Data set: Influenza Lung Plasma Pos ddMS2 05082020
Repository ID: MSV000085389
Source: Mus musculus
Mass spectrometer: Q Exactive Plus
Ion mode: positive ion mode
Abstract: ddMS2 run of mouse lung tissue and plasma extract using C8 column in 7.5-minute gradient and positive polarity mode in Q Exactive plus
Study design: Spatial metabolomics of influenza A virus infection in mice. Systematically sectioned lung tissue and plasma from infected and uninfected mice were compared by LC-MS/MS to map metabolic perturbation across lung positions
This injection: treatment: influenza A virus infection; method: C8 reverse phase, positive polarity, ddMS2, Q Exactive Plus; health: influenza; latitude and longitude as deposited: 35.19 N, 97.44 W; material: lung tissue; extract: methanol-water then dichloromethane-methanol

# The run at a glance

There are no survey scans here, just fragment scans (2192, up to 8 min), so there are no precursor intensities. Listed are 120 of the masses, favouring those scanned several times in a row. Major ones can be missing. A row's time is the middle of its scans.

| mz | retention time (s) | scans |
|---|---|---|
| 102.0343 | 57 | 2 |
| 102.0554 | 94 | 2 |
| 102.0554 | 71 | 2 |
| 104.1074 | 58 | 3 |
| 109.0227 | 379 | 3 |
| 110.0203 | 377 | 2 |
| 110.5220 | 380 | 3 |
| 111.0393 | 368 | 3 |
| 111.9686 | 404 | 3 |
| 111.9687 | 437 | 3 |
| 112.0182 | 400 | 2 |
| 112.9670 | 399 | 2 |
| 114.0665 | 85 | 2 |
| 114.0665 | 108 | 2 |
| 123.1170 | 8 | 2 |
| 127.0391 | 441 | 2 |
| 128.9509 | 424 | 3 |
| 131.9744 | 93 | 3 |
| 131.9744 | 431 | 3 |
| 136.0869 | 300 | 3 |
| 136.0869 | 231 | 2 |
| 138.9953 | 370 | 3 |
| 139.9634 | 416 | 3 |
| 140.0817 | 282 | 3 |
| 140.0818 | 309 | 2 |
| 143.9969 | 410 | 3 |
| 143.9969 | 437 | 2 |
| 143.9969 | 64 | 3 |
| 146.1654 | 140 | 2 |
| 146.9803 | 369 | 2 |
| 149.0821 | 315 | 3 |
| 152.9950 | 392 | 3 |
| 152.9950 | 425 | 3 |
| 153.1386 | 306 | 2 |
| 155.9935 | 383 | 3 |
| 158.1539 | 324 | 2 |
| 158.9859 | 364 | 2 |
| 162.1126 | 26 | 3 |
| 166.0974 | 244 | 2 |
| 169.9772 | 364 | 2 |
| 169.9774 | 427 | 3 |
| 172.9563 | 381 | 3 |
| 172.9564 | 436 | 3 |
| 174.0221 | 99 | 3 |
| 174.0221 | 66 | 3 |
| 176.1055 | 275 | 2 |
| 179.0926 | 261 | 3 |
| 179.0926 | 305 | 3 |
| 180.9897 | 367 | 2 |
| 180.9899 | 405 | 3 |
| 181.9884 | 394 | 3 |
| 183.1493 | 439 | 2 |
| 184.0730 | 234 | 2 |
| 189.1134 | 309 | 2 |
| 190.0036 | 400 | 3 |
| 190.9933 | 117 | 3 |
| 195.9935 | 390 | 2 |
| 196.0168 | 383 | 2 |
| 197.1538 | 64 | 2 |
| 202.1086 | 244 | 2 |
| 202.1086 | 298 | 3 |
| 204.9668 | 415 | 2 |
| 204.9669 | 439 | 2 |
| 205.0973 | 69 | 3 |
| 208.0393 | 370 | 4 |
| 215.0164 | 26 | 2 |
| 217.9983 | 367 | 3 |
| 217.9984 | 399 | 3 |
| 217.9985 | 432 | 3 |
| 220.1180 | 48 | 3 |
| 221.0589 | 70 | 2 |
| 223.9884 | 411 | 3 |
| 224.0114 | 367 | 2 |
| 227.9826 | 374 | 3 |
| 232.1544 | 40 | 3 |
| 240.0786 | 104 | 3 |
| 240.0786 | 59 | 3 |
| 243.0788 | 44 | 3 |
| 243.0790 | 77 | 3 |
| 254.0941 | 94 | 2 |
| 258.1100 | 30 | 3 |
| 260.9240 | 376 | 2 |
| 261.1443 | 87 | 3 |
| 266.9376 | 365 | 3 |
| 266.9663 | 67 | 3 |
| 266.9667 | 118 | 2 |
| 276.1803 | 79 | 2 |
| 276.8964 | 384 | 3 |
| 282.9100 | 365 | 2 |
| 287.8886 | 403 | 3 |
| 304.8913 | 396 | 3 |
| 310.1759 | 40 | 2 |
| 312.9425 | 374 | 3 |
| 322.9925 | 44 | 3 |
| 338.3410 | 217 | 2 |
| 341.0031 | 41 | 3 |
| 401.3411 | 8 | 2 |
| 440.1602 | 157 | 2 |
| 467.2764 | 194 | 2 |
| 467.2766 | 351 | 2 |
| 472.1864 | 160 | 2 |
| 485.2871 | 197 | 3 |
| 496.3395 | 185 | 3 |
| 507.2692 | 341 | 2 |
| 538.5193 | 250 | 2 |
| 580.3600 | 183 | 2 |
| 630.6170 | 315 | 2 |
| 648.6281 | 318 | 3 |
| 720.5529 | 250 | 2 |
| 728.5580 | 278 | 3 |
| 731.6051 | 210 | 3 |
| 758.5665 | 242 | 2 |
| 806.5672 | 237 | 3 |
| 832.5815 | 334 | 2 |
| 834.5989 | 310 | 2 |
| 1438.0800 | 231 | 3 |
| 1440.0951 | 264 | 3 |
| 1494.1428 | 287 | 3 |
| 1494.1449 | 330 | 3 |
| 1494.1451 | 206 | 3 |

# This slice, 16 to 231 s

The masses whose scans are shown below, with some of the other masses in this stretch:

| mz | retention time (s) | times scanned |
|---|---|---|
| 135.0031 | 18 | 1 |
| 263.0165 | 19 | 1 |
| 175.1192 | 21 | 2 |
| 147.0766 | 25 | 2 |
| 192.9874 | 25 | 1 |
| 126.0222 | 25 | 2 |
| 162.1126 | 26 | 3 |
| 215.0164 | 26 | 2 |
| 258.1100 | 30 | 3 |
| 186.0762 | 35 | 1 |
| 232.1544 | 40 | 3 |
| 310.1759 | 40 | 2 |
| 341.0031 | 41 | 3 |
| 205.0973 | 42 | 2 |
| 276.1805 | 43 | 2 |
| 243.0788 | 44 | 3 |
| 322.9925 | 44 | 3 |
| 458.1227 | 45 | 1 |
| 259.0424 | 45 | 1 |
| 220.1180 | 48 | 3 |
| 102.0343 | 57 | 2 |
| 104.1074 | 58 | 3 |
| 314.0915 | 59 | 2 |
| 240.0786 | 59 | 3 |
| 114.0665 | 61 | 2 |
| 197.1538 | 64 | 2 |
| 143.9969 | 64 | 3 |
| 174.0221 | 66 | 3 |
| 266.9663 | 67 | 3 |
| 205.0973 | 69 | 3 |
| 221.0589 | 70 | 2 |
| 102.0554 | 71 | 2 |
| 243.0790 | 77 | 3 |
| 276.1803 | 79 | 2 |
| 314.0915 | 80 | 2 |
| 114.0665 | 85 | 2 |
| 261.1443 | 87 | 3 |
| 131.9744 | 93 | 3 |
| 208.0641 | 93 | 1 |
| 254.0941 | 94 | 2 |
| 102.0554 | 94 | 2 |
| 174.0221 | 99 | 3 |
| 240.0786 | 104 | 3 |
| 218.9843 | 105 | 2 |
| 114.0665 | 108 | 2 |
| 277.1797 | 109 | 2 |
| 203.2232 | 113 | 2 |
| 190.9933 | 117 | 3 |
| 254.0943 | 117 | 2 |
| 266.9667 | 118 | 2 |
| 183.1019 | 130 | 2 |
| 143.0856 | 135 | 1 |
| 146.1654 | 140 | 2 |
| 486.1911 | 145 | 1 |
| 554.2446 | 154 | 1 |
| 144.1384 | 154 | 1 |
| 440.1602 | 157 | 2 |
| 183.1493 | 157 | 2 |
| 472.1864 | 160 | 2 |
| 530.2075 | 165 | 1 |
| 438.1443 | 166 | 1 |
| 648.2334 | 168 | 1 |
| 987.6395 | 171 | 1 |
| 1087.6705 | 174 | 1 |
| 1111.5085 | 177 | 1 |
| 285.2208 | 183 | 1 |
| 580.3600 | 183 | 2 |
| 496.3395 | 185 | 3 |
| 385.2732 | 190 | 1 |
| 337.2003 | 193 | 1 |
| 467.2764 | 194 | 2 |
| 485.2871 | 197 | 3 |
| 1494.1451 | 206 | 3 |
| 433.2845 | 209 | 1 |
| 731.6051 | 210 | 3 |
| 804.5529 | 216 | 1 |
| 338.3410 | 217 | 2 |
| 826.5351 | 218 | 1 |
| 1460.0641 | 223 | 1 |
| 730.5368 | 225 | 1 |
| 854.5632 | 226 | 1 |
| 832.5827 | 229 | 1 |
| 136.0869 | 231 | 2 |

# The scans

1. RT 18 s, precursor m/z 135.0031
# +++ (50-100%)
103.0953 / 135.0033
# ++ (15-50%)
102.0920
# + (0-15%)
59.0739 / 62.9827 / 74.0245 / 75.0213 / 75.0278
Not annotated.

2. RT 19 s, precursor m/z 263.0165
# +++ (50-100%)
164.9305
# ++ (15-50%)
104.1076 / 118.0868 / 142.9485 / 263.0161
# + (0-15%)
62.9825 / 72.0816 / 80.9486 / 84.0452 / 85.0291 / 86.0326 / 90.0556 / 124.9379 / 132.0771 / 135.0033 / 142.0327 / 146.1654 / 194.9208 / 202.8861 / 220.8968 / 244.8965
Reads as inorganic or metal-containing ion. Confidence 0.80.

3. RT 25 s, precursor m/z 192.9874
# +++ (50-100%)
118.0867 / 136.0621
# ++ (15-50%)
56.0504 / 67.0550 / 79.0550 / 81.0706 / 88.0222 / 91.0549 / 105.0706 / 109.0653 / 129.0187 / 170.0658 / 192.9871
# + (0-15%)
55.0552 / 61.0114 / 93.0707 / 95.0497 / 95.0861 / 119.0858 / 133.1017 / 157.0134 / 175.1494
Not annotated.

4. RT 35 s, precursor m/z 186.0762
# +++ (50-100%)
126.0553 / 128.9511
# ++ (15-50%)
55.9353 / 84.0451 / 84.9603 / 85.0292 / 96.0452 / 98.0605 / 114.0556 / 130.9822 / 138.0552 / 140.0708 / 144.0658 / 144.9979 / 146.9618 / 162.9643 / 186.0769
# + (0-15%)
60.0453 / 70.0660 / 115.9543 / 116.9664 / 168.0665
Best ion formula, uncertain: C8H12NO4+. Confidence 0.65.
Peak formulas, by exact mass: 60.0453 C2H6NO+; 70.0660 C4H8N+; 84.0451 C4H6NO+; 85.0292 C4H5O2+; 96.0452 C5H6NO+ (loss of C3H6O3); 98.0605 C5H8NO+ (loss of C3H4O3); 114.0556 C5H8NO2+ (loss of C3H4O2); 126.0553 C6H8NO2+ (loss of C2H4O2); 138.0552 C7H8NO2+ (loss of CH4O2); 140.0708 C7H10NO2+ (loss of CH2O2); 144.0658 C6H10NO3+ (loss of C2H2O); 168.0665 C8H10NO3+ (loss of H2O); 186.0769 C8H12NO4+ precursor

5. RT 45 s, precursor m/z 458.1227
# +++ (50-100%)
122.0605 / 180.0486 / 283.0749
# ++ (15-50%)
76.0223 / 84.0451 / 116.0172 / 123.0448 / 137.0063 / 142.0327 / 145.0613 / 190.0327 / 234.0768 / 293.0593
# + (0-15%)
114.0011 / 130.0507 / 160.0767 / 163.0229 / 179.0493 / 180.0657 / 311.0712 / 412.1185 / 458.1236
Likely formula C18H23N3O9S ([M+H]+, ion C18H24N3O9S+). Confidence 0.81.
Peak formulas, by exact mass: 76.0223 C2H6NS+; 84.0451 C4H6NO+; 114.0011 C4H4NOS+; 116.0172 C4H6NOS+; 122.0605 C7H8NO+; 123.0448 C7H7O2+; 130.0507 C5H8NO3+; 137.0063 C7H5OS+; 142.0327 C6H8NOS+; 145.0613 C5H9N2O3+; 160.0767 C10H10NO+; 163.0229 C9H7OS+; 180.0486 C9H10NOS+; 180.0657 C9H10NO3+; 190.0327 C10H8NOS+; 234.0768 C12H12NO4+; 293.0593 C10H15NO7S+•; 311.0712 C13H15N2O5S+; 412.1185 C17H22N3O7S+ (loss of CH2O2); 458.1236 C18H24N3O9S+ precursor

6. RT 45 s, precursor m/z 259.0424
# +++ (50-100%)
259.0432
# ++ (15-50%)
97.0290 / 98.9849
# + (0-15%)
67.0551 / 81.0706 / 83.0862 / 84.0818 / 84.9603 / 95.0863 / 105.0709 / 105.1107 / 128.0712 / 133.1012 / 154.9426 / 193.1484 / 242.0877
Low-mass fragments fit 105.0709 C8H9+, 97.0290 C5H5O2+.

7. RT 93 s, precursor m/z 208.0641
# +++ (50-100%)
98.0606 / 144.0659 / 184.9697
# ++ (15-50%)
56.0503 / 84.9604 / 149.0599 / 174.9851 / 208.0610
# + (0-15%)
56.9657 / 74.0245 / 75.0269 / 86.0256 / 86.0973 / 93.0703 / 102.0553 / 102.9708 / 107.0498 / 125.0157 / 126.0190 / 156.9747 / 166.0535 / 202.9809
Best ion formula, uncertain: C7H14NO4S+. Confidence 0.80.
Peak formulas, by exact mass: 56.0503 C3H6N+; 74.0245 C2H4NO2+; 75.0269 C3H7S+; 86.0973 C5H12N+; 98.0606 C5H8NO+; 102.0553 C4H8NO2+; 107.0498 C7H7O+; 126.0190 C5H4NO3+; 144.0659 C6H10NO3+ (loss of CH4OS); 166.0535 C5H12NO3S+ (loss of C2H2O)

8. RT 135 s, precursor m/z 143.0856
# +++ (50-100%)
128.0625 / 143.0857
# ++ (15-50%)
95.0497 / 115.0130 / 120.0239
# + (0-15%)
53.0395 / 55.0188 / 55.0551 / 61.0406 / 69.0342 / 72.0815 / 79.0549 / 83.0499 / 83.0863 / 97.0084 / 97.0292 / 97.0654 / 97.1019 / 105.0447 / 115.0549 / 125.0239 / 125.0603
Best ion formula, uncertain: C11H11+. The call may need more than this one scan.

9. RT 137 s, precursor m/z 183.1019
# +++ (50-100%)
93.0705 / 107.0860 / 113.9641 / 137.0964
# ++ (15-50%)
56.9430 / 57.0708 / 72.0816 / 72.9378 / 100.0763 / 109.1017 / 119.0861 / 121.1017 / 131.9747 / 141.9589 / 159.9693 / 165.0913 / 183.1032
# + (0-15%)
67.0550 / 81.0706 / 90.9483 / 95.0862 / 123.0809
Likely formula C10H14O3 ([M+H]+, ion C10H15O3+). Confidence 0.83.
Peak formulas, by exact mass: 57.0708 C4H9+; 67.0550 C5H7+; 81.0706 C6H9+; 93.0705 C7H9+ (loss of C3H6O3); 95.0862 C7H11+ (loss of C3H4O3); 107.0860 C8H11+ (loss of C2H4O3); 109.1017 C8H13+ (loss of C2H2O3); 119.0861 C9H11+ (loss of CH2O2 + H2O); 121.1017 C9H13+ (loss of CH2O3); 123.0809 C8H11O+ (loss of C2H4O2); 137.0964 C9H13O+ (loss of CH2O2); 165.0913 C10H13O2+ (loss of H2O); 183.1032 C10H15O3+ precursor

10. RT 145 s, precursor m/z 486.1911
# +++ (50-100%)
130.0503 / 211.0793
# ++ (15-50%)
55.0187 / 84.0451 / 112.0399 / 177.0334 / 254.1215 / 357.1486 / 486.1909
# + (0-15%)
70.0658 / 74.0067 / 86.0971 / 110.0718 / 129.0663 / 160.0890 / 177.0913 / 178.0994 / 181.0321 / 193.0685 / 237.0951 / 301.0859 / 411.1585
Best ion formula, uncertain: C21H32N3O8S+. Confidence 0.55.
Peak formulas, by exact mass: 55.0187 C3H3O+; 70.0658 C4H8N+; 74.0067 C2H4NS+; 84.0451 C4H6NO+; 86.0971 C5H12N+; 110.0718 C5H8N3+; 112.0399 C5H6NO2+; 129.0663 C5H9N2O2+; 130.0503 C5H8NO3+; 177.0334 C5H9N2O3S+; 177.0913 C11H13O2+; 181.0321 C9H9O2S+; 193.0685 C11H13OS+; 211.0793 C11H15O2S+; 237.0951 C13H17O2S+; 254.1215 C13H20NO2S+; 301.0859 C12H17N2O5S+; 357.1486 C16H25N2O5S+; 486.1909 C21H32N3O8S+ precursor

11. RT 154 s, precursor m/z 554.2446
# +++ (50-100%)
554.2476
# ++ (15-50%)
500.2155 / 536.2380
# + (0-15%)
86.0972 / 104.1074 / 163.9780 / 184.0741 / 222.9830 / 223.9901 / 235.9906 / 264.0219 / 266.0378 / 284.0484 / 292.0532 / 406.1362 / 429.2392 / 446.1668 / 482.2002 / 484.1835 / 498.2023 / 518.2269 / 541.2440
Mass differences fit H2O to 536.2380, 2 H2O to 518.2269, 3 H2O to 500.2155. Low-mass fragments fit 104.1074 C5H14NO+, 86.0972 C5H12N+.

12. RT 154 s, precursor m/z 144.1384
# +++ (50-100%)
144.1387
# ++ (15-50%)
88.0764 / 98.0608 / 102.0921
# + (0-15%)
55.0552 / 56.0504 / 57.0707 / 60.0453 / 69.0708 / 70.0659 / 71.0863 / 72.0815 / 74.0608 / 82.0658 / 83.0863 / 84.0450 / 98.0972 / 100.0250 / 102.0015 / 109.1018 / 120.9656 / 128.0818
Likely formula C8H17NO ([M+H]+, ion C8H18NO+). Confidence 0.83.
Peak formulas, by exact mass: 55.0552 C4H7+ (loss of C4H11NO); 56.0504 C3H6N+ (loss of C5H12O); 57.0707 C4H9+ (loss of C4H9NO); 60.0453 C2H6NO+ (loss of C6H12); 69.0708 C5H9+ (loss of C3H9NO); 70.0659 C4H8N+ (loss of C4H10O); 71.0863 C5H11+ (loss of C3H7NO); 72.0815 C4H10N+ (loss of C4H8O); 74.0608 C3H8NO+ (loss of C5H10); 82.0658 C5H8N+; 83.0863 C6H11+ (loss of C2H7NO); 88.0764 C4H10NO+ (loss of C4H8); 98.0972 C6H12N+ (loss of C2H6O); 102.0921 C5H12NO+ (loss of C3H6); 109.1018 C8H13+ (loss of H2O + NH3); 144.1387 C8H18NO+ precursor
Candidates for C8H17NO [M+H]+, with the chance of each: Octanamide, CCCCCCCC(N)=O (0.11); other (0.89)

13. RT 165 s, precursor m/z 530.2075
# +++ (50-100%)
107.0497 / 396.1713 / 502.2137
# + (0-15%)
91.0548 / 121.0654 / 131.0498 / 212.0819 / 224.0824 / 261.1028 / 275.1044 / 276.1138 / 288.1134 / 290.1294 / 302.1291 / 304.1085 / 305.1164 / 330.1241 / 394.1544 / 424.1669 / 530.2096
Low-mass fragments fit 107.0497 C7H7O+. Formula candidates: C33H28N3O4+ 0.09.

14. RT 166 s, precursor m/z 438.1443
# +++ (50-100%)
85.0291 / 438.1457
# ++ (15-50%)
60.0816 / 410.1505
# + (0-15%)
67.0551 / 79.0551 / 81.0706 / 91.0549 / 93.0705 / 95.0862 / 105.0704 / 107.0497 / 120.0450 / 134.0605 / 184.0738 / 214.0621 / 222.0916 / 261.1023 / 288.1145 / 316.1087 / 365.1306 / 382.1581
Formula candidates: C26H20N3O4+ 0.79. The first would be C26H19N3O4 as [M+H]+. Assuming C26H20N3O4+: assigned product ions: 410.1505 C25H20N3O3+, 382.1581 C24H20N3O2+, 365.1306 C24H17N2O2+, 316.1087 C19H14N3O2+, 288.1145 C18H14N3O+, 222.0916 C15H12NO+, 214.0621 C11H8N3O2+, 134.0605 C8H8NO+, 120.0450 C7H6NO+, 107.0497 C7H7O+, 105.0704 C8H9+, 93.0705 C7H9+, 91.0549 C7H7+, 85.0291 C4H5O2+, 81.0706 C6H9+, 79.0551 C6H7+, 67.0551 C5H7+.

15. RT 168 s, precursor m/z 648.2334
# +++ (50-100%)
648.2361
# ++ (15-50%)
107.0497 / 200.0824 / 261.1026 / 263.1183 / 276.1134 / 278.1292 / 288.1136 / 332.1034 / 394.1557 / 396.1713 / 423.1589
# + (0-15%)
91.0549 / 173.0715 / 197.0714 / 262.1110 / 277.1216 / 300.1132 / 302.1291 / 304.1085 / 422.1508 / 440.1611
Low-mass fragments fit 107.0497 C7H7O+, 91.0549 C7H7+. Commonly read as 91.0549 (benzyl or tropylium), though other structures fit. Formula candidates: C37H34N3O8+ 0.10.

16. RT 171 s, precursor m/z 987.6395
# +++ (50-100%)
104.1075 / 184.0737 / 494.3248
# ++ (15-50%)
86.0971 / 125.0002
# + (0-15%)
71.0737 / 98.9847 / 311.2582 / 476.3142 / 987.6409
Best ion formula, uncertain: C48H97N2O14P2+. Confidence 0.88.
Peak formulas, by exact mass: 86.0971 C5H12N+; 104.1075 C5H14NO+; 125.0002 C2H6O4P+; 184.0737 C5H15NO4P+; 476.3142 C24H47NO6P+; 987.6409 C48H97N2O14P2+ precursor

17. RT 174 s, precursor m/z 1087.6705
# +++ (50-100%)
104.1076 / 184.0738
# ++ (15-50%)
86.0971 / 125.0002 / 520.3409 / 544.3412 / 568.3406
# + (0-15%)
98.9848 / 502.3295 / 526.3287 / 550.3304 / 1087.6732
Best ion formula, uncertain: C56H101N2O14P2+. Confidence 0.59.
Peak formulas, by exact mass: 86.0971 C5H12N+; 104.1076 C5H14NO+; 125.0002 C2H6O4P+; 184.0738 C5H15NO4P+; 1087.6732 C56H101N2O14P2+ precursor

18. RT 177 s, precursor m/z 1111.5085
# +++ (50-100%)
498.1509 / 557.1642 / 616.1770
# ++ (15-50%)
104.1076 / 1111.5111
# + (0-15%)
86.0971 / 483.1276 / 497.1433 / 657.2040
Low-mass fragments fit 104.1076 C5H14NO+, 86.0971 C5H12N+. Commonly read as 104.1076 (choline), though other structures fit.

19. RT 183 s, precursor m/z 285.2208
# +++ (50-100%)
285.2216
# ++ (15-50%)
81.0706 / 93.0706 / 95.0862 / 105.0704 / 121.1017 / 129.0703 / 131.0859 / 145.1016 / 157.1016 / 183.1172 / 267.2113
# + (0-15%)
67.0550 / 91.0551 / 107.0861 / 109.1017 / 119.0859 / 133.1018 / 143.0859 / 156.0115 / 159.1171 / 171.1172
A weak lead: FA 20:5, C20H30O2, [M+H-H2O]+. Confidence 0.51.
Peak formulas, by exact mass: 67.0550 C5H7+; 81.0706 C6H9+; 91.0551 C7H7+; 93.0706 C7H9+; 95.0862 C7H11+; 105.0704 C8H9+; 107.0861 C8H11+; 109.1017 C8H13+; 119.0859 C9H11+; 121.1017 C9H13+; 129.0703 C10H9+; 131.0859 C10H11+; 133.1018 C10H13+; 143.0859 C11H11+; 145.1016 C11H13+; 157.1016 C12H13+; 159.1171 C12H15+; 171.1172 C13H15+; 183.1172 C14H15+; 267.2113 C20H27+ (loss of H2O); 285.2216 C20H29O+ precursor

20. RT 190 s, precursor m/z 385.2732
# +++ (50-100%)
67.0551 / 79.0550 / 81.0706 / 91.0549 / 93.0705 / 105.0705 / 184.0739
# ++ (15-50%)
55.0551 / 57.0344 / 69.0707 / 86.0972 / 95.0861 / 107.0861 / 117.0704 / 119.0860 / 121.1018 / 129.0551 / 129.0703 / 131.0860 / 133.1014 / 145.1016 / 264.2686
Low-mass fragments fit 145.1016 C11H13+, 133.1014 C10H13+, 131.0860 C10H11+, 129.0703 C10H9+, 129.0551 C6H9O3+, 121.1018 C9H13+, 119.0860 C9H11+, 117.0704 C9H9+, 107.0861 C8H11+, 105.0705 C8H9+, 95.0861 C7H11+, 93.0705 C7H9+, 91.0549 C7H7+, 86.0972 C5H12N+, 81.0706 C6H9+, 79.0550 C6H7+, 69.0707 C5H9+, 67.0551 C5H7+, 57.0344 C3H5O+, 55.0551 C4H7+. Commonly read as 91.0549 (benzyl or tropylium), though other structures fit.

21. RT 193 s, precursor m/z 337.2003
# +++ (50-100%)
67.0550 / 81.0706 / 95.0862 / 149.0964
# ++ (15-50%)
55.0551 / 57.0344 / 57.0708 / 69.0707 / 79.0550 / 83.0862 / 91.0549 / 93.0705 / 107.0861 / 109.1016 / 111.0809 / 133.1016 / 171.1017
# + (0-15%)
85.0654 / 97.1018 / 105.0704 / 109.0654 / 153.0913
Likely formula C19H28O5 ([M+H]+, ion C19H29O5+). Confidence 0.90.
Peak formulas, by exact mass: 55.0551 C4H7+; 57.0344 C3H5O+; 57.0708 C4H9+; 67.0550 C5H7+; 69.0707 C5H9+; 79.0550 C6H7+; 81.0706 C6H9+; 83.0862 C6H11+; 85.0654 C5H9O+; 91.0549 C7H7+; 93.0705 C7H9+; 95.0862 C7H11+; 97.1018 C7H13+; 105.0704 C8H9+; 107.0861 C8H11+; 109.0654 C7H9O+; 109.1016 C8H13+; 111.0809 C7H11O+; 133.1016 C10H13+; 149.0964 C10H13O+; 153.0913 C9H13O2+; 171.1017 C9H15O3+

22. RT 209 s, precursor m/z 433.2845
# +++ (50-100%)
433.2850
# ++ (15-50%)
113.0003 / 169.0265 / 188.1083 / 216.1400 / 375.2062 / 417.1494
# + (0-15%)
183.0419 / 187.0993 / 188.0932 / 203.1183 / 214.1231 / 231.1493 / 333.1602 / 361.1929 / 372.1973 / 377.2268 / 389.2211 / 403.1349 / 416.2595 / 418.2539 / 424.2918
The ion is C28H37N2O2+. A better scan would help confirm this.

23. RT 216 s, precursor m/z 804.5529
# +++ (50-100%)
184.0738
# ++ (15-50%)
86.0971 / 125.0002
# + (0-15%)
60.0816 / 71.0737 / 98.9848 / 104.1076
[M+H]+ of PC 38:7, C46H78NO8P (rule-based lipid annotation).
Peak formulas, by exact mass: 60.0816 C3H10N+; 86.0971 C5H12N+; 125.0002 C2H6O4P+; 184.0738 C5H15NO4P+

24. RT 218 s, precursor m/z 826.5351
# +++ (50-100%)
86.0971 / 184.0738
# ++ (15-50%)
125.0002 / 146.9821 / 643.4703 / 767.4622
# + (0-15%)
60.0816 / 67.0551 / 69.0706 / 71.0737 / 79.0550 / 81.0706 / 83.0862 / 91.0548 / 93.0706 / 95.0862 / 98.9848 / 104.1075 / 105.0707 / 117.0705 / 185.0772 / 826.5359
Comes out with scan 23, and the two masses fit one molecule, C46H78NO8P, as [M+H]+ there and [M+Na]+ here. The ion is then C46H78NNaO8P+.
Peak formulas, by exact mass: 60.0816 C3H10N+; 67.0551 C5H7+; 79.0550 C6H7+; 81.0706 C6H9+; 83.0862 C6H11+; 86.0971 C5H12N+; 91.0548 C7H7+; 93.0706 C7H9+; 146.9821 C2H5NaO4P+; 826.5359 C46H78NNaO8P+ precursor

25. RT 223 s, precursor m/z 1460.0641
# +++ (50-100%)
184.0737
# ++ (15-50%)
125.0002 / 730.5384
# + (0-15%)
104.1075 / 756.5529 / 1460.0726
Probably PC 32:2, C40H76NO8P, as [2M+H]+. Another ion of the same compound would help confirm this. Confidence 0.80.
Peak formulas, by exact mass: 125.0002 C2H6O4P+; 184.0737 C5H15NO4P+; 1460.0726 C80H153N2O16P2+ precursor

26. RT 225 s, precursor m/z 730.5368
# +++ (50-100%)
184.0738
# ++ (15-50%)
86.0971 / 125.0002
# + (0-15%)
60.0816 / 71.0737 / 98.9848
Appears at about the same time as scan 25, and the two masses fit one molecule, C40H76NO8P, as [2M+H]+ there and [M+H]+ here. [M+H]+ of PC 32:2, C40H76NO8P (rule-based lipid annotation).
Peak formulas, by exact mass: 60.0816 C3H10N+; 86.0971 C5H12N+; 125.0002 C2H6O4P+; 184.0738 C5H15NO4P+

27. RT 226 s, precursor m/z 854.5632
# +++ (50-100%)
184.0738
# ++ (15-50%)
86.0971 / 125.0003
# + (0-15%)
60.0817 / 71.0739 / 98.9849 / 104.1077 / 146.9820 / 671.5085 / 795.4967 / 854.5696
Best ion formula, uncertain: C48H82NNaO8P+. Another ion of the same compound would help confirm this. Confidence 0.79.
Peak formulas, by exact mass: 60.0817 C3H10N+; 86.0971 C5H12N+; 671.5085 C45H67O4+; 854.5696 C48H82NNaO8P+ precursor

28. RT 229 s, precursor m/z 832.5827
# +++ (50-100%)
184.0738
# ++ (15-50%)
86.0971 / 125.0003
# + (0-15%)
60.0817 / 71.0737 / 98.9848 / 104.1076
Lipid: PC 40:7 (C48H82NO8P, [M+H]+).
Peak formulas, by exact mass: 60.0817 C3H10N+; 86.0971 C5H12N+; 125.0003 C2H6O4P+; 184.0738 C5H15NO4P+

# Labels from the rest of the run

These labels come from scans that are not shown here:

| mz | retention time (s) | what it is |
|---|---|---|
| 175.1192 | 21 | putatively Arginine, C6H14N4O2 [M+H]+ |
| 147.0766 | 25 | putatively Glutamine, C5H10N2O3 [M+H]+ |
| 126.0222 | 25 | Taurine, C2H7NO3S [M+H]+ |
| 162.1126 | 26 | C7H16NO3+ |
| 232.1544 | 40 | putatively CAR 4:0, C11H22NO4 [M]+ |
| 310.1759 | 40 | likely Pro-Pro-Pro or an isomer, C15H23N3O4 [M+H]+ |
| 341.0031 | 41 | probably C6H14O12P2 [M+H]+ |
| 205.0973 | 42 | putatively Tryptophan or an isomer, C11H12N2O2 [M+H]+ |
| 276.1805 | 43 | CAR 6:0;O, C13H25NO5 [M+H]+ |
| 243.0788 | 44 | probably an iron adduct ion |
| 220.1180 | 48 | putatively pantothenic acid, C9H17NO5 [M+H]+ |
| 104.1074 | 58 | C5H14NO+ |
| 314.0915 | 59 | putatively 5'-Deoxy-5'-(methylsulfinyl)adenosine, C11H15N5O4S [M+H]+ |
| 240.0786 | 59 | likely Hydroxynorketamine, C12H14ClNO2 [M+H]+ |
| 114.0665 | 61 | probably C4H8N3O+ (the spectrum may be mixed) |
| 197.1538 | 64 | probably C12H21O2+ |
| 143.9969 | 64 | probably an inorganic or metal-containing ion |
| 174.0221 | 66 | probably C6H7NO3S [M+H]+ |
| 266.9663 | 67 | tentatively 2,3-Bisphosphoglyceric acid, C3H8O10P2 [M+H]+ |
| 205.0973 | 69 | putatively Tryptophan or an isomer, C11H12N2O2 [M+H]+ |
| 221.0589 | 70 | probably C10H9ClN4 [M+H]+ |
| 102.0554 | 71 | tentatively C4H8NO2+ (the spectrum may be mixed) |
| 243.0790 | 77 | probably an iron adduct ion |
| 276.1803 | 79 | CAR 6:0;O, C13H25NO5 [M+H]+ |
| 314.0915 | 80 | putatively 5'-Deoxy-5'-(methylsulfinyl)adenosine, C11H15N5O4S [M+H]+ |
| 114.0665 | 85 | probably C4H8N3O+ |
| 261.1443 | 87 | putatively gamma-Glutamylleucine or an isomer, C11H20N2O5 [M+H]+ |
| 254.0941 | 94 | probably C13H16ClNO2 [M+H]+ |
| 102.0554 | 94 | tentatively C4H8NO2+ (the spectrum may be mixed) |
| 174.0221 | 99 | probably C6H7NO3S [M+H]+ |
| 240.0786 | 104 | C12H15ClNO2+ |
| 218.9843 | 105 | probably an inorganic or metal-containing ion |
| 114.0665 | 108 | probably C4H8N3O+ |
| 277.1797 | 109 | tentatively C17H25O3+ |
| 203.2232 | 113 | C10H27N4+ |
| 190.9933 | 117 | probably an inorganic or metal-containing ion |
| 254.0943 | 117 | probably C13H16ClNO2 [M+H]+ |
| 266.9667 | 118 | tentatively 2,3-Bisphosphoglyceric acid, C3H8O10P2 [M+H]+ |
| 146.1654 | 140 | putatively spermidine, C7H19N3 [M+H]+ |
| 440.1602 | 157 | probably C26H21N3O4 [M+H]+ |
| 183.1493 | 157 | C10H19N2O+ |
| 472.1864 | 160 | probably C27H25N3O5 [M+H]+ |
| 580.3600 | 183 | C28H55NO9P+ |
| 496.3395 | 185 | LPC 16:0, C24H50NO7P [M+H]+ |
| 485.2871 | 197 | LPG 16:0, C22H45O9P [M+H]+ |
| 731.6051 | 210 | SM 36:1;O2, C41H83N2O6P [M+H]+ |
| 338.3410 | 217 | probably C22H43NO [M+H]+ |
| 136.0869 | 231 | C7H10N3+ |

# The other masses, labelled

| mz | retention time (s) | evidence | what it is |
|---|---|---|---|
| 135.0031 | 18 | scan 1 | unknown |
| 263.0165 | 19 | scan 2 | probably an inorganic or metal-containing ion |
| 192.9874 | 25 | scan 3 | unknown |
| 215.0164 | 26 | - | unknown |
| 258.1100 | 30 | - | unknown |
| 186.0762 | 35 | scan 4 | tentatively C8H12NO4+ |
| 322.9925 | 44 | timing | probably [M+H-H2O]+ of the molecule that gives 341.0031 (C6H14O12P2) |
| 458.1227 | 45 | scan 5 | probably C18H23N3O9S [M+H]+ |
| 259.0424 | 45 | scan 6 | unknown |
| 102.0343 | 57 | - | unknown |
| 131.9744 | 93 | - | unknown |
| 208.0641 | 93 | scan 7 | tentatively C7H14NO4S+ |
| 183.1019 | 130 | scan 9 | probably C10H14O3 [M+H]+ |
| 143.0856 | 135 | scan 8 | tentatively C11H11+ |
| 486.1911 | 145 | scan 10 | tentatively C21H32N3O8S+ |
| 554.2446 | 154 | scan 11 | unknown |
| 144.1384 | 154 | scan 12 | probably C8H17NO [M+H]+ |
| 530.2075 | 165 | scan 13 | unknown |
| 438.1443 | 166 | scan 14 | unknown |
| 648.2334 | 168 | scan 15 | unknown |
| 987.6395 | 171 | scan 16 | tentatively C48H97N2O14P2+ |
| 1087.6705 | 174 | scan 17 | tentatively C56H101N2O14P2+ |
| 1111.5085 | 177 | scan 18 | unknown |
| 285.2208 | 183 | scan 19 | tentatively FA 20:5, C20H30O2 [M+H-H2O]+ |
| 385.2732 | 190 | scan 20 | unknown |
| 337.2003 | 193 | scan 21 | probably C19H28O5 [M+H]+ |
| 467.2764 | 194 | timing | probably [M+H-H2O]+ of the molecule that gives 485.2871 (LPG 16:0) |
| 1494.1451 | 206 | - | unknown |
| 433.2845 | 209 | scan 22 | probably C28H37N2O2+ |
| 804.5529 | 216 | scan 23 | PC 38:7, C46H78NO8P [M+H]+ |
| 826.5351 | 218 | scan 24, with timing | probably [M+Na]+ of the molecule that gives 804.5529 (PC 38:7) |
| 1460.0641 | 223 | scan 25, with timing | probably [2M+H]+ of the molecule that gives 730.5368 (PC 32:2) |
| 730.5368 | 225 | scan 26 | PC 32:2, C40H76NO8P [M+H]+ |
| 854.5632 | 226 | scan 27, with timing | probably [M+Na]+ of the molecule that gives 832.5827 (PC 40:7) |
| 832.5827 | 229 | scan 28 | PC 40:7, C48H82NO8P [M+H]+ |

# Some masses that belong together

- At 41 s, 2 masses probably come from one molecule, C6H14O12P2: 341.0031 [M+H]+ and 322.9925 [M+H-H2O]+.
- At 197 s, 2 masses probably come from one molecule, LPG 16:0 (C22H45O9P): 485.2871 [M+H]+ and 467.2764 [M+H-H2O]+.
- At 216 s, 2 masses probably come from one molecule, PC 38:7 (C46H78NO8P): 804.5529 [M+H]+ and 826.5351 [M+Na]+.
- At 225 s, 2 masses probably come from one molecule, PC 32:2 (C40H76NO8P): 730.5368 [M+H]+ and 1460.0641 [2M+H]+.
- At 229 s, 2 masses probably come from one molecule, PC 40:7 (C48H82NO8P): 832.5827 [M+H]+ and 854.5632 [M+Na]+.